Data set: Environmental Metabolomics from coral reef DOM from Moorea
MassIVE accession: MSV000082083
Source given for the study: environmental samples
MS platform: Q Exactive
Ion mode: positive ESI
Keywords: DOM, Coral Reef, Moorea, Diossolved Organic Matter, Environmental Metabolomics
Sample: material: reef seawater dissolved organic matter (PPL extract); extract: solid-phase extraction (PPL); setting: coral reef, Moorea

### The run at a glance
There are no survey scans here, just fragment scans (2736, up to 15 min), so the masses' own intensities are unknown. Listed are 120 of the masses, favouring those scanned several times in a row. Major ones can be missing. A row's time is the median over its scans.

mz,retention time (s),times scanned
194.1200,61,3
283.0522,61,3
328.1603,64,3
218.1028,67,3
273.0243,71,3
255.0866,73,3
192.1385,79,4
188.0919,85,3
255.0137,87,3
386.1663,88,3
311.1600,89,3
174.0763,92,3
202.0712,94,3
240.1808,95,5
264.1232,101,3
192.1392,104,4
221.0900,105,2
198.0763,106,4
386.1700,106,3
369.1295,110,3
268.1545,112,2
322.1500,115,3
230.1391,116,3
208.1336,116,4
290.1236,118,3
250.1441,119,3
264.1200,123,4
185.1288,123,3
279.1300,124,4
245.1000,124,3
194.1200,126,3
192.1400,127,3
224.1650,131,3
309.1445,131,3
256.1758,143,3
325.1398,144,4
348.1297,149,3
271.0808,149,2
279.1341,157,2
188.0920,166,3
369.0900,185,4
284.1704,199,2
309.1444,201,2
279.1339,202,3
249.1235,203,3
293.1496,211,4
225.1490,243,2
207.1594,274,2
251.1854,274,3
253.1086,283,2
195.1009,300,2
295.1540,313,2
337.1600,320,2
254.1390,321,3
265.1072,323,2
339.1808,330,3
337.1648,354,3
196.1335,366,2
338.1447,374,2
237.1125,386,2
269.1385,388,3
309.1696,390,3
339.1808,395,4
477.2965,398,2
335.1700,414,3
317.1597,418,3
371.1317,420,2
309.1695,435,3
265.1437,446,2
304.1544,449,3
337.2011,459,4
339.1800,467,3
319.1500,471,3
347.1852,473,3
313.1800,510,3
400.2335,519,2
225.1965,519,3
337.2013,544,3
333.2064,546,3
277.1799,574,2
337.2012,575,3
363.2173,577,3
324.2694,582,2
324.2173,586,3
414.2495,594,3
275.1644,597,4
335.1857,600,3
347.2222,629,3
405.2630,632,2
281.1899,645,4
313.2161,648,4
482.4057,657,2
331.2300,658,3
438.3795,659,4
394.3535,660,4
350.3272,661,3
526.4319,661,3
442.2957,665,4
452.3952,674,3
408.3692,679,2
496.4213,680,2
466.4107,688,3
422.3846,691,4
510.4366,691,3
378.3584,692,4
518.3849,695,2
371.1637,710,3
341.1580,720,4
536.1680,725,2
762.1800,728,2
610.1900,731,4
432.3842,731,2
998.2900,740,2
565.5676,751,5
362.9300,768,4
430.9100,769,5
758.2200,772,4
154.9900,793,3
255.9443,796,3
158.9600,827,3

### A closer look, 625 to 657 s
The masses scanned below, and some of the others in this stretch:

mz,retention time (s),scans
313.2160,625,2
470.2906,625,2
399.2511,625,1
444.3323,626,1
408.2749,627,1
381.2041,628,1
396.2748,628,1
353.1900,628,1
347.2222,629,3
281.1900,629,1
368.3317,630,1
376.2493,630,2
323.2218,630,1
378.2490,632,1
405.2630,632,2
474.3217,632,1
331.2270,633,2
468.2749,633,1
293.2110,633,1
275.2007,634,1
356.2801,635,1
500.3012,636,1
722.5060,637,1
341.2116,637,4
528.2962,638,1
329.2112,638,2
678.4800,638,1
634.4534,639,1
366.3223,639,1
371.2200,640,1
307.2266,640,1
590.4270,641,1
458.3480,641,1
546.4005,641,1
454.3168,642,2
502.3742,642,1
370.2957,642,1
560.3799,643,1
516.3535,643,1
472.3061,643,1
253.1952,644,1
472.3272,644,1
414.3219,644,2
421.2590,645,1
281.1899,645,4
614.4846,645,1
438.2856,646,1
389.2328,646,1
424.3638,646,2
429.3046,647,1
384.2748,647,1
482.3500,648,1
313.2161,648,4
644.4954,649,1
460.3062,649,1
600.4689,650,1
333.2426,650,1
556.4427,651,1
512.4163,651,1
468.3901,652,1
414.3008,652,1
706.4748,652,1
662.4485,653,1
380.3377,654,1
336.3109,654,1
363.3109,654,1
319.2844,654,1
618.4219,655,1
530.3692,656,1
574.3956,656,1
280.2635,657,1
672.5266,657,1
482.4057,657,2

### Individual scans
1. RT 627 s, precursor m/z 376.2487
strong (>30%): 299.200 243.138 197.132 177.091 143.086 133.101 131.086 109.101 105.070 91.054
Ion C22H34NO4+, likely [M+NH4]+ of C22H30O4; structure open. Estimated probability 0.96.
Assigned peaks:
91.054 C7H7+
105.070 C8H9+
109.101 C8H13+
133.101 C10H13+
143.086 C11H11+
177.091 C11H13O2+
197.132 C15H17+
243.138 C16H19O2+
299.200 C20H27O2+

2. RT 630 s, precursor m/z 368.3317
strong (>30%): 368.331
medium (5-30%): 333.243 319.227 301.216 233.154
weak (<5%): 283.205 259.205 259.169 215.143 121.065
Low-mass fragments fit 121.065 C8H9O+. Formula: undetermined. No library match.

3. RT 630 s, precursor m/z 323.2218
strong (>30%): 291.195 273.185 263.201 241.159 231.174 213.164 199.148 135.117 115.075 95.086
The ion is C19H31O4+. Estimated probability 0.98.
Assigned peaks:
95.086 C7H11+
115.075 C6H11O2+
135.117 C10H15+
213.164 C16H21+
231.174 C16H23O+
241.159 C17H21O+
263.201 C17H27O2+
273.185 C18H25O2+
291.195 C18H27O3+

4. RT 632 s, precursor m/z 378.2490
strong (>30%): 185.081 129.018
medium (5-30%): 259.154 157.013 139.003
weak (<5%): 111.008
Putatively Tributyl citrate (C18H32O7, [M+NH4]+): CCCCOC(=O)CC(O)(CC(=O)OCCCC)C(=O)OCCCC.
Assigned peaks:
111.008 C5H3O3+
129.018 C5H5O4+
157.013 C6H5O5+
185.081 C9H13O4+
259.154 C13H23O5+

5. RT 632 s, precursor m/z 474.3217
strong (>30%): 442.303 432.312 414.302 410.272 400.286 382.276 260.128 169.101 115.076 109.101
Ion formula probably C28H44NO5+. Estimated probability 0.81.
Assigned peaks:
109.101 C8H13+
115.076 C6H11O2+
169.101 C13H13+
260.128 C15H18NO3+
400.286 C25H38NO3+
414.302 C26H40NO3+
432.312 C26H42NO4+

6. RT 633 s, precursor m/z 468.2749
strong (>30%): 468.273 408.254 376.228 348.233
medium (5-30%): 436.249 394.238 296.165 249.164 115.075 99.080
The ion is C28H38NO5+. Estimated probability 1.00.
Assigned peaks:
99.080 C6H11O+
115.075 C6H11O2+
249.164 C19H21+
296.165 C19H22NO2+
348.233 C24H30NO+
376.228 C25H30NO2+
394.238 C25H32NO3+
408.254 C26H34NO3+
436.249 C27H34NO4+
468.273 C28H38NO5+ precursor

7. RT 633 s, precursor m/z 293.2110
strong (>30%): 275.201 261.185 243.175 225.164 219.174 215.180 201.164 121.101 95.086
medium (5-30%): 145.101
The ion is C18H29O3+. Estimated probability 0.98.
Assigned peaks:
95.086 C7H11+
121.101 C9H13+
201.164 C15H21+
215.180 C16H23+
219.174 C15H23O+
225.164 C17H21+
243.175 C17H23O+
261.185 C17H25O2+
275.201 C18H27O2+
Structure candidates for C18H28O3 [M+H]+, most likely first:
COC(=O)CCCC=CCC1CC2CC(C1C=O)C2(C)C (6%)
COC(=O)CC1(C)CCC2C(CCC3(C)C(=O)CCC23)C1 (4%)
none of these (90%)

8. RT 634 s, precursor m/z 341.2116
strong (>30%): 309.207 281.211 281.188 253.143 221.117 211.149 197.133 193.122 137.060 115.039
Ion formula probably C22H29O3+. Estimated probability 0.78.
Assigned peaks:
115.039 C5H7O3+
137.060 C8H9O2+
193.122 C12H17O2+
197.133 C15H17+
211.149 C16H19+
221.117 C13H17O3+

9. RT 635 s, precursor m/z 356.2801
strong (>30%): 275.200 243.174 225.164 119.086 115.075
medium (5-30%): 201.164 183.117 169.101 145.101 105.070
The ion is C20H38NO4+. A better scan would help confirm this. Estimated probability 0.93.
Assigned peaks:
105.070 C8H9+
115.075 C6H11O2+
119.086 C9H11+
169.101 C13H13+
183.117 C14H15+
225.164 C17H21+
243.174 C17H23O+
275.200 C18H27O2+

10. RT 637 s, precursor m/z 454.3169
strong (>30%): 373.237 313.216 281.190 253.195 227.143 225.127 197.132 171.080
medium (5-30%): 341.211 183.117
Ion C25H44NO6+, likely [M+NH4]+ of C25H40O6; structure open. Estimated probability 0.96.
Assigned peaks:
171.080 C12H11O+
183.117 C14H15+
197.132 C15H17+
225.127 C16H17O+
227.143 C16H19O+
341.211 C22H29O3+
373.237 C23H33O4+
Structure candidates for C25H40O6 [M+NH4]+, most likely first:
COC1CC2(OC)OC(OC)C3C(OC(C)=O)CC(C(C)=CCC=C(C)C)C3C2C1C (12%)
none of these (88%)

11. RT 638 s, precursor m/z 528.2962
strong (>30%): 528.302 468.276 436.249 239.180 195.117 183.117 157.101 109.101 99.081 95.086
Mass differences fit C2H4O2 to 468.276. Candidate ion formulas, none certain: C30H42NO7+ 0.87. Assuming C30H42NO7+: fragment formulas: 468.276 C28H38NO5+, 436.249 C27H34NO4+, 239.180 C18H23+, 195.117 C15H15+, 183.117 C14H15+, 157.101 C12H13+, 109.101 C8H13+, 99.081 C6H11O+, 95.086 C7H11+. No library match.

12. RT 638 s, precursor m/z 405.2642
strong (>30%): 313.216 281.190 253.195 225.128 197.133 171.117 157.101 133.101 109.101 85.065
The ion is C24H37O5+. Estimated probability 0.99.
Assigned peaks:
85.065 C5H9O+
109.101 C8H13+
133.101 C10H13+
157.101 C12H13+
171.117 C13H15+
197.133 C15H17+
253.195 C19H25+
313.216 C21H29O2+

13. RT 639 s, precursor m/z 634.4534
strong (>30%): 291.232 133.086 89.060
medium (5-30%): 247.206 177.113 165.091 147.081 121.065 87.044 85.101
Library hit: Nonoxynol-9; C33H60O10; [M+NH4]+; CCCCCCCCCc1ccc(OCCOCCOCCOCCOCCOCCOCCOCCOCCO)cc1. No standard was run, so an isomer is possible.
Assigned peaks:
85.101 C6H13+ (*CCCCCC)
87.044 C4H7O2+
89.060 C4H9O2+ (*CCOCCO)
121.065 C8H9O+
133.086 C6H13O3+ (*CCOCCOCCO)
147.081 C10H11O+
165.091 C10H13O2+
177.113 C8H17O4+ (*CCOCCOCCOCCO)
247.206 C17H27O+ (*CCOc1ccc(CCCCCCCCC)cc1)
291.232 C19H31O2+ (*CCOCCOc1ccc(CCCCCCCCC)cc1)

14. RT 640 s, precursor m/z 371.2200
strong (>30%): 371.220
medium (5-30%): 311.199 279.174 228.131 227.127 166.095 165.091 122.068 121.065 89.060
Ion formula probably C21H32NaO4+. Estimated probability 0.72.
Assigned peaks:
121.065 C8H9O+
165.091 C10H13O2+
227.127 C12H19O4+
279.174 C20H23O+
311.199 C19H28NaO2+
371.220 C21H32NaO4+ precursor

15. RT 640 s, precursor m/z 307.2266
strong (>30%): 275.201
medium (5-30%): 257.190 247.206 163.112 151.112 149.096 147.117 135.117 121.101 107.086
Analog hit: FA 18:2;O3 | [M+H-2H2O]+ | delta +14.0157 | +CH2. That gives C19H31O3+. The link is tentative.
Assigned peaks:
107.086 C8H11+
121.101 C9H13+
135.117 C10H15+
147.117 C11H15+
149.096 C10H13O+
151.112 C10H15O+
163.112 C11H15O+
247.206 C17H27O+
257.190 C18H25O+
275.201 C18H27O2+

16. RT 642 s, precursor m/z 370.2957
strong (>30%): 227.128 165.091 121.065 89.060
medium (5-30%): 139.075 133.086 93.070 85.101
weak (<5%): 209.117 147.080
Ion C21H40NO4+, likely [M+NH4]+ of C21H36O4; structure open. Estimated probability 0.99. Likely class: Phenol ethers.
Assigned peaks:
85.101 C6H13+
93.070 C7H9+
121.065 C8H9O+
139.075 C8H11O2+
147.080 C10H11O+
165.091 C10H13O2+
227.128 C12H19O4+
Structure candidates for C21H36O4 [M+NH4]+, most likely first:
CCCCCCC(C)(C)c1ccc(OCCOCCOCCO)cc1 (29%)
none of these (71%)

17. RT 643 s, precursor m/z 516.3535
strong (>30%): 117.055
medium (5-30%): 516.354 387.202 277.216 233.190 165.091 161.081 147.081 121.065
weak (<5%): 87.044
Ion C27H50NO8+, likely [M+NH4]+ of C27H46O8; structure open. Estimated probability 1.00. Likely class: Benzene and substituted derivatives.
Assigned peaks:
87.044 C4H7O2+
117.055 C5H9O3+
121.065 C8H9O+
147.081 C10H11O+
161.081 C7H13O4+
165.091 C10H13O2+
233.190 C16H25O+
277.216 C18H29O2+
387.202 C19H31O8+
516.354 C27H50NO8+ precursor
Structure candidates for C27H46O8 [M+NH4]+, most likely first:
COC(=O)COCCOCCOCCOCCOCCOc1ccc(C(C)(C)CC(C)(C)C)cc1 (in silico) (23%)
none of these (77%)

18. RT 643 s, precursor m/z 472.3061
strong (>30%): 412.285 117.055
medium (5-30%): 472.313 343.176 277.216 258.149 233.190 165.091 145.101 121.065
Ion formula probably C28H42NO5+. Estimated probability 0.51.
Assigned peaks:
117.055 C5H9O3+
121.065 C8H9O+
165.091 C10H13O2+
233.190 C16H25O+
258.149 C16H20NO2+
277.216 C18H29O2+
412.285 C26H38NO3+

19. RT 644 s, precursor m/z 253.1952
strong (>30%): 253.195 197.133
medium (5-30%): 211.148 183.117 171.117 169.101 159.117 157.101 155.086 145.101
The ion is C19H25+. Estimated probability 1.00.
Assigned peaks:
155.086 C12H11+
157.101 C12H13+
159.117 C12H15+
169.101 C13H13+
171.117 C13H15+
183.117 C14H15+
197.133 C15H17+
211.148 C16H19+
253.195 C19H25+ precursor

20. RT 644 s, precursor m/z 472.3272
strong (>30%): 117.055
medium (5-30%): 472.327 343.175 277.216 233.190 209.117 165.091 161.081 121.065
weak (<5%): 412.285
Ion C25H46NO7+, likely [M+NH4]+ of C25H42O7; structure open. Estimated probability 0.99.
Assigned peaks:
117.055 C5H9O3+
121.065 C8H9O+
161.081 C7H13O4+
165.091 C10H13O2+
209.117 C12H17O3+
233.190 C16H25O+
277.216 C18H29O2+
343.175 C17H27O7+
472.327 C25H46NO7+ precursor
Structure candidates for C25H42O7 [M+NH4]+, most likely first:
COC(=O)COCCOCCOCCOCCOc1ccc(C(C)(C)CC(C)(C)C)cc1 (in silico) (21%)
CCCCCCCCc1ccc(OCCOCCOCCOCCOCC(=O)OC)cc1 (4%)
none of these (75%)

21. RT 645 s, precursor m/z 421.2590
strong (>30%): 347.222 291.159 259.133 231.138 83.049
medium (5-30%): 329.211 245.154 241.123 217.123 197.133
The ion is C24H37O6+. Estimated probability 0.98.
Assigned peaks:
83.049 C5H7O+
197.133 C15H17+
217.123 C14H17O2+
231.138 C15H19O2+
245.154 C16H21O2+
259.133 C16H19O3+
291.159 C17H23O4+
329.211 C21H29O3+
347.222 C21H31O4+

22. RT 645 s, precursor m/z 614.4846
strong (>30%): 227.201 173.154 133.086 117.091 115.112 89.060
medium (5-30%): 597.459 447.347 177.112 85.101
Ion C31H68NO10+, likely [M+NH4]+ of C31H64O10; structure open. Estimated probability 0.94.
Assigned peaks:
85.101 C6H13+
89.060 C4H9O2+
115.112 C7H15O+
117.091 C6H13O2+
133.086 C6H13O3+
173.154 C10H21O2+
177.112 C8H17O4+
227.201 C14H27O2+
597.459 C31H65O10+
Structure candidates for C31H64O10 [M+NH4]+, most likely first:
CCCCOCC(C)OCC(C)OCC(C)OCC(C)OCC(C)OCC(C)OCC(C)OCC(C)OCC(C)O (43%)
CCCCOC(C)COC(C)COC(C)COC(C)COC(C)COC(C)COC(C)COC(C)COC(C)CO (14%)
none of these (43%)

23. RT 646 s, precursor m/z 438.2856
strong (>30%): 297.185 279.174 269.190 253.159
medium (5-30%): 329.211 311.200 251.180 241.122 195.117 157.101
Ion C24H40NO6+, likely [M+NH4]+ of C24H36O6; structure open. Estimated probability 1.00.
Assigned peaks:
157.101 C12H13+
195.117 C15H15+
311.200 C21H27O2+
329.211 C21H29O3+

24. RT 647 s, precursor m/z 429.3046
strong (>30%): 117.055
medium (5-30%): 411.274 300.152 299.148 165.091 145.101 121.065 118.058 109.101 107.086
Ion formula probably C23H42NO6+. The selected precursor is its M+1 isotope peak. Estimated probability 0.57.

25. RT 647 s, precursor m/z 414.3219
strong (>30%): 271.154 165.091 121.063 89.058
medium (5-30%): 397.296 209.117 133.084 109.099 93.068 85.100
The ion is C23H44NO5+. A better scan would help confirm this.

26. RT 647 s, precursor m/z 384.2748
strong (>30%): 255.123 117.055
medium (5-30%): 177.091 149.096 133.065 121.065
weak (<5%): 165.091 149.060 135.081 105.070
The ion is C21H38NO5+. Estimated probability 1.00.
Assigned peaks:
117.055 C5H9O3+
121.065 C8H9O+
133.065 C9H9O+
149.096 C10H13O+
177.091 C11H13O2+
255.123 C13H19O5+

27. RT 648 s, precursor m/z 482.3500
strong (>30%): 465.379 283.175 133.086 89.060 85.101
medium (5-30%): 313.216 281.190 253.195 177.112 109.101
Low-mass fragments fit 133.086 C6H13O3+, 109.101 C8H13+, 89.060 C4H9O2+, 85.101 C6H13+. Formula: undetermined. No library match.

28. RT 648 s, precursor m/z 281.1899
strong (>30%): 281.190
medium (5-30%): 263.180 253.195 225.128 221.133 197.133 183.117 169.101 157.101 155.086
The ion is C20H25O+. Estimated probability 1.00.
Assigned peaks:
155.086 C12H11+
157.101 C12H13+
169.101 C13H13+
183.117 C14H15+
197.133 C15H17+
221.133 C17H17+
225.128 C16H17O+
253.195 C19H25+
263.180 C20H23+
281.190 C20H25O+ precursor

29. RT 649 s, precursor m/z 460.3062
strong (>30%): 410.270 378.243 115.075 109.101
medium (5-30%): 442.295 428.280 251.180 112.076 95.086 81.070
The ion is C27H42NO5+. Estimated probability 1.00.
Assigned peaks:
81.070 C6H9+
95.086 C7H11+
109.101 C8H13+
112.076 C6H10NO+
115.075 C6H11O2+
251.180 C19H23+
378.243 C25H32NO2+
410.270 C26H36NO3+
428.280 C26H38NO4+
442.295 C27H40NO4+

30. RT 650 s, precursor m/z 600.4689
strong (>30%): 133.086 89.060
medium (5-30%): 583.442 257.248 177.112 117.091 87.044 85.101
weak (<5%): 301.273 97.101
Tentatively CCCCCCCCCCOCC(C)OCC(C)OCCOCCOCCOCCOCCOCCOCCO or a related isomer (C30H62O10, [M+NH4]+). Estimated probability 0.50.
Assigned peaks:
85.101 C6H13+
87.044 C4H7O2+
89.060 C4H9O2+
97.101 C7H13+
117.091 C6H13O2+
133.086 C6H13O3+
177.112 C8H17O4+
257.248 C16H33O2+
301.273 C18H37O3+
583.442 C30H63O10+

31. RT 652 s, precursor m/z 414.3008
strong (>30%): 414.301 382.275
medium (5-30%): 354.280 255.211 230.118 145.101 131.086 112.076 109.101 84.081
The ion is C26H40NO3+. Estimated probability 1.00.
Assigned peaks:
84.081 C5H10N+
109.101 C8H13+
112.076 C6H10NO+
230.118 C14H16NO2+
255.211 C19H27+
354.280 C24H36NO+
382.275 C25H36NO2+
414.301 C26H40NO3+ precursor

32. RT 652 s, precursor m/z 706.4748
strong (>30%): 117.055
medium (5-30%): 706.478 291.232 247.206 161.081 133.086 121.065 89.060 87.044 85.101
[M+NH4]+ of C36H64O12; best candidate, uncertain: CCCCCCCCCc1ccc(OCCOCCOCCOCCOCCOCCOCCOCCOCCOCC(=O)OC)cc1. Estimated probability 0.61.
Assigned peaks:
85.101 C6H13+
87.044 C4H7O2+
89.060 C4H9O2+
117.055 C5H9O3+
121.065 C8H9O+
133.086 C6H13O3+
161.081 C7H13O4+
247.206 C17H27O+
291.232 C19H31O2+
706.478 C36H68NO12+ precursor
Structure candidates for C36H64O12 [M+NH4]+, most likely first:
CCCCCCCCCc1ccc(OCCOCCOCCOCCOCCOCCOCCOCCOCCOCC(=O)OC)cc1 (61%)
CCCCCCCCCc1ccc(OCCOCCOCCOCCOCCOCCOCCOCCOCCOCCC(=O)O)cc1 (6%)
none of these (33%)

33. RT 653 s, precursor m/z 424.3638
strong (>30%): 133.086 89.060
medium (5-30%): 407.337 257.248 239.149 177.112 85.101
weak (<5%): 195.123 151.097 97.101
[M+NH4]+ of C22H46O6; probably Laureth-5, CCCCCCCCCCCCOCCOCCOCCOCCOCCO or a near isomer. Estimated probability 0.82. Likely class: Organooxygen compounds.
Assigned peaks:
85.101 C6H13+
151.097 C6H15O4+
239.149 C10H23O6+
407.337 C22H47O6+

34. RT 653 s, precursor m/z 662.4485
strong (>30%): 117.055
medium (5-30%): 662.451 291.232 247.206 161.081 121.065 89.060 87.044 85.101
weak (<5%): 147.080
Tentatively CCCCCCCCCc1ccc(OCCOCCOCCOCCOCCOCCOCCOCCOCC(=O)OC)cc1 or a related isomer (C34H60O11, [M+NH4]+). Estimated probability 0.52.
Assigned peaks:
85.101 C6H13+
87.044 C4H7O2+
89.060 C4H9O2+
117.055 C5H9O3+
121.065 C8H9O+
147.080 C10H11O+
161.081 C7H13O4+
247.206 C17H27O+
291.232 C19H31O2+
662.451 C34H64NO11+ precursor
Structure candidates for C34H60O11 [M+NH4]+, most likely first:
CCCCCCCCCc1ccc(OCCOCCOCCOCCOCCOCCOCCOCCOCC(=O)OC)cc1 (40%)
CCCCCCCCCc1ccc(OCCOCCOCCOCCOCCOCCOCCOCCOCCC(=O)O)cc1 (5%)
CCC(C)(C)CC(C)(C)c1ccc(OCCOCCOCCOCCOCCOCCOCCOCCOCC(=O)OC)cc1 (in silico) (3%)
none of these (52%)

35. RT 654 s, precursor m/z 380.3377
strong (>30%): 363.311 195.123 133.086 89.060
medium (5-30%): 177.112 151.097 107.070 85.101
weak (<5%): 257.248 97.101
[M+NH4]+ of C20H42O5; probably 3,6,9,12-Tetraoxatetracosan-1-ol, CCCCCCCCCCCCOCCOCCOCCOCCO or a near isomer. Estimated probability 0.83. Likely class: Organooxygen compounds.
Assigned peaks:
85.101 C6H13+
107.070 C4H11O3+
151.097 C6H15O4+
195.123 C8H19O5+
363.311 C20H43O5+

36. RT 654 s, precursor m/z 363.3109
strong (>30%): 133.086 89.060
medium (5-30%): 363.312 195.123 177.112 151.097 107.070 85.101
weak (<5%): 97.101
Elutes with scan 35, and the two masses fit one molecule, C20H42O5, as [M+NH4]+ there and [M+H]+ here. The ion is then C20H43O5+.
Assigned peaks:
85.101 C6H13+
107.070 C4H11O3+
151.097 C6H15O4+
195.123 C8H19O5+
363.312 C20H43O5+ precursor

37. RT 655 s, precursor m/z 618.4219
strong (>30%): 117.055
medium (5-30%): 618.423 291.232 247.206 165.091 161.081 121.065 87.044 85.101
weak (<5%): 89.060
Tentatively CCCCCCCCCc1ccc(OCCOCCOCCOCCOCCOCCOCCOCC(=O)OC)cc1 or a related isomer (C32H56O10, [M+NH4]+). Estimated probability 0.53.
Assigned peaks:
85.101 C6H13+
87.044 C4H7O2+
89.060 C4H9O2+
117.055 C5H9O3+
121.065 C8H9O+
161.081 C7H13O4+
165.091 C10H13O2+
247.206 C17H27O+
291.232 C19H31O2+
618.423 C32H60NO10+ precursor
Structure candidates for C32H56O10 [M+NH4]+, most likely first:
CCCCCCCCCc1ccc(OCCOCCOCCOCCOCCOCCOCCOCC(=O)OC)cc1 (35%)
CCCCCCCCCc1ccc(OCCOCCOCCOCCOCCOCCOCCOCCC(=O)O)cc1 (7%)
none of these (58%)

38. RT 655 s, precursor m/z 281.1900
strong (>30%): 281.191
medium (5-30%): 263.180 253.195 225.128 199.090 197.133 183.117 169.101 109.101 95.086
The ion is C20H25O+. Estimated probability 1.00.
Assigned peaks:
95.086 C7H11+
109.101 C8H13+
169.101 C13H13+
183.117 C14H15+
197.133 C15H17+
225.128 C16H17O+
253.195 C19H25+
263.180 C20H23+
281.191 C20H25O+ precursor

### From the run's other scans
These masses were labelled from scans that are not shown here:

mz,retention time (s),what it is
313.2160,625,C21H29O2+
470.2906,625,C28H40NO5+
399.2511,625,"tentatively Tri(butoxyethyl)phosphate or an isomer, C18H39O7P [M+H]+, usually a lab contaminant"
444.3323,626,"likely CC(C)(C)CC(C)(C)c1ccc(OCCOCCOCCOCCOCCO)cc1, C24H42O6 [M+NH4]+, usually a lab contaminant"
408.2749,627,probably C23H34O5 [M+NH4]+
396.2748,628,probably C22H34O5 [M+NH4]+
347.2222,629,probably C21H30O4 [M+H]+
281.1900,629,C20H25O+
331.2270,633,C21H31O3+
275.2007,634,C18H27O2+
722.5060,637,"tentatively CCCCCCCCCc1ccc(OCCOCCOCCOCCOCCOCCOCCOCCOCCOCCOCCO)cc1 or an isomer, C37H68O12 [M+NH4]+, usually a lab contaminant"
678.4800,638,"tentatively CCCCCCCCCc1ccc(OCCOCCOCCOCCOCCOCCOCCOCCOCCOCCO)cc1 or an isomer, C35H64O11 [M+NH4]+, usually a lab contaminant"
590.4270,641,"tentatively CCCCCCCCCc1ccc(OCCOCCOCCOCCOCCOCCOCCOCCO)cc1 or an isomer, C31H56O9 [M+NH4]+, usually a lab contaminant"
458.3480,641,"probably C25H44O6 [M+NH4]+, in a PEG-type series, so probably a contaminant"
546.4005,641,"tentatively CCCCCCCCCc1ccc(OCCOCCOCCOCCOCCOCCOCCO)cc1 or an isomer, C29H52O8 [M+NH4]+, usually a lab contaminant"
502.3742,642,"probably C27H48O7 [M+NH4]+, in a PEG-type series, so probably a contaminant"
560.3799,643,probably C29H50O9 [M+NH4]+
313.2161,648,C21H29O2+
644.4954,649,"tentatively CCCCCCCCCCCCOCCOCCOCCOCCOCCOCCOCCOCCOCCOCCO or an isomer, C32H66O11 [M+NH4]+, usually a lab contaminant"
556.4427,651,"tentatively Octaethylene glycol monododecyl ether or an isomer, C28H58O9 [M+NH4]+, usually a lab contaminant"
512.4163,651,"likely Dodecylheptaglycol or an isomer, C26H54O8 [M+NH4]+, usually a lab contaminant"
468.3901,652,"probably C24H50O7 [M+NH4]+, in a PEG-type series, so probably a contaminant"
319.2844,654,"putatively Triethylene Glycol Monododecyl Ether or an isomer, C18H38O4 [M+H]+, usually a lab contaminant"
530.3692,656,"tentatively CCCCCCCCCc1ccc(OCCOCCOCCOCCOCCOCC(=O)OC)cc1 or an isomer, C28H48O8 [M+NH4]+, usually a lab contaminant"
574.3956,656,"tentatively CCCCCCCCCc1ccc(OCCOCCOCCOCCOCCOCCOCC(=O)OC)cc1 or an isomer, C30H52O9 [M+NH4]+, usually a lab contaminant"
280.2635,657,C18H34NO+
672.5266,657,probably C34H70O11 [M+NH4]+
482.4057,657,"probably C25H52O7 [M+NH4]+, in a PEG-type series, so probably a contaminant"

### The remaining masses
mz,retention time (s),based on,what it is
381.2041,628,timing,probably [M+Na]+ of the molecule that gives 376.2493 (C22H30O4)
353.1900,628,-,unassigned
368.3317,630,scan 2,unassigned
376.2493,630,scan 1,probably C22H30O4 [M+NH4]+
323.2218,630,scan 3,C19H31O4+
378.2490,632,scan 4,"putatively Tributyl citrate, C18H32O7 [M+NH4]+, usually a lab contaminant"
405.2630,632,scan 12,C24H37O5+
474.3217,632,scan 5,tentatively C28H44NO5+
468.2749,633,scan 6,C28H38NO5+
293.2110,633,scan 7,C18H29O3+
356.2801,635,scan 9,probably C20H38NO4+
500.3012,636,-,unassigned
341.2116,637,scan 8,tentatively C22H29O3+
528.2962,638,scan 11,unassigned
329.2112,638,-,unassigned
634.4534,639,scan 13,"putatively Nonoxynol-9, C33H60O10 [M+NH4]+, usually a lab contaminant"
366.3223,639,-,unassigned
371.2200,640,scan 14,tentatively C21H32NaO4+
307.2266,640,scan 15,C19H31O3+
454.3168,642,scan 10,probably C25H40O6 [M+NH4]+
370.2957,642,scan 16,"probably C21H36O4 [M+NH4]+, in a PEG-type series, so probably a contaminant"
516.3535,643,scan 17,probably C27H46O8 [M+NH4]+
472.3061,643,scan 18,tentatively C28H42NO5+
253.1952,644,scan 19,C19H25+
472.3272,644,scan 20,probably C25H42O7 [M+NH4]+
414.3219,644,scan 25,"probably C23H44NO5+, in a PEG-type series, so probably a contaminant"
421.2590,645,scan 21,C24H37O6+
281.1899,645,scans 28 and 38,C20H25O+
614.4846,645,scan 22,"probably C31H64O10 [M+NH4]+, in a PEG-type series, so probably a contaminant"
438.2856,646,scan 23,probably C24H36O6 [M+NH4]+
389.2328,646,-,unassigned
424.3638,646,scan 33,"likely Laureth-5 or an isomer, C22H46O6 [M+NH4]+, usually a lab contaminant"
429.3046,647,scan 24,perhaps an isotope peak of C23H42NO6+
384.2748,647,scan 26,C21H38NO5+
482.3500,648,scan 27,unassigned
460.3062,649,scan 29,C27H42NO5+
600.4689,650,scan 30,"tentatively CCCCCCCCCCOCC(C)OCC(C)OCCOCCOCCOCCOCCOCCOCCO or an isomer, C30H62O10 [M+NH4]+, usually a lab contaminant"
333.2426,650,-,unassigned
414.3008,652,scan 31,C26H40NO3+
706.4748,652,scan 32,"tentatively CCCCCCCCCc1ccc(OCCOCCOCCOCCOCCOCCOCCOCCOCCOCC(=O)OC)cc1, C36H64O12 [M+NH4]+, usually a lab contaminant"
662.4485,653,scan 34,"tentatively CCCCCCCCCc1ccc(OCCOCCOCCOCCOCCOCCOCCOCCOCC(=O)OC)cc1 or an isomer, C34H60O11 [M+NH4]+, usually a lab contaminant"
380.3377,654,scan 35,"likely 3,6,9,12-Tetraoxatetracosan-1-ol or an isomer, C20H42O5 [M+NH4]+, usually a lab contaminant"
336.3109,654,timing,"probably [M+NH4]+ of the molecule that gives 319.2844 (putatively Triethylene Glycol Monododecyl Ether or an isomer), usually a lab contaminant"
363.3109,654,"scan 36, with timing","probably [M+H]+ of the molecule that gives 380.3377 (likely 3,6,9,12-Tetraoxatetracosan-1-ol or an isomer), usually a lab contaminant"
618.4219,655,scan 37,"tentatively CCCCCCCCCc1ccc(OCCOCCOCCOCCOCCOCCOCCOCC(=O)OC)cc1 or an isomer, C32H56O10 [M+NH4]+, usually a lab contaminant"

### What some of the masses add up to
- At 630 s, 2 masses probably come from one molecule, C22H30O4: 376.2493 [M+NH4]+ and 381.2041 [M+Na]+.
- At 654 s, 2 masses probably come from one molecule, likely 3,6,9,12-Tetraoxatetracosan-1-ol or an isomer (C20H42O5), usually a lab contaminant: 380.3377 [M+NH4]+ and 363.3109 [M+H]+.
- At 654 s, 2 masses probably come from one molecule, putatively Triethylene Glycol Monododecyl Ether or an isomer (C18H38O4), usually a lab contaminant: 319.2844 [M+H]+ and 336.3109 [M+NH4]+.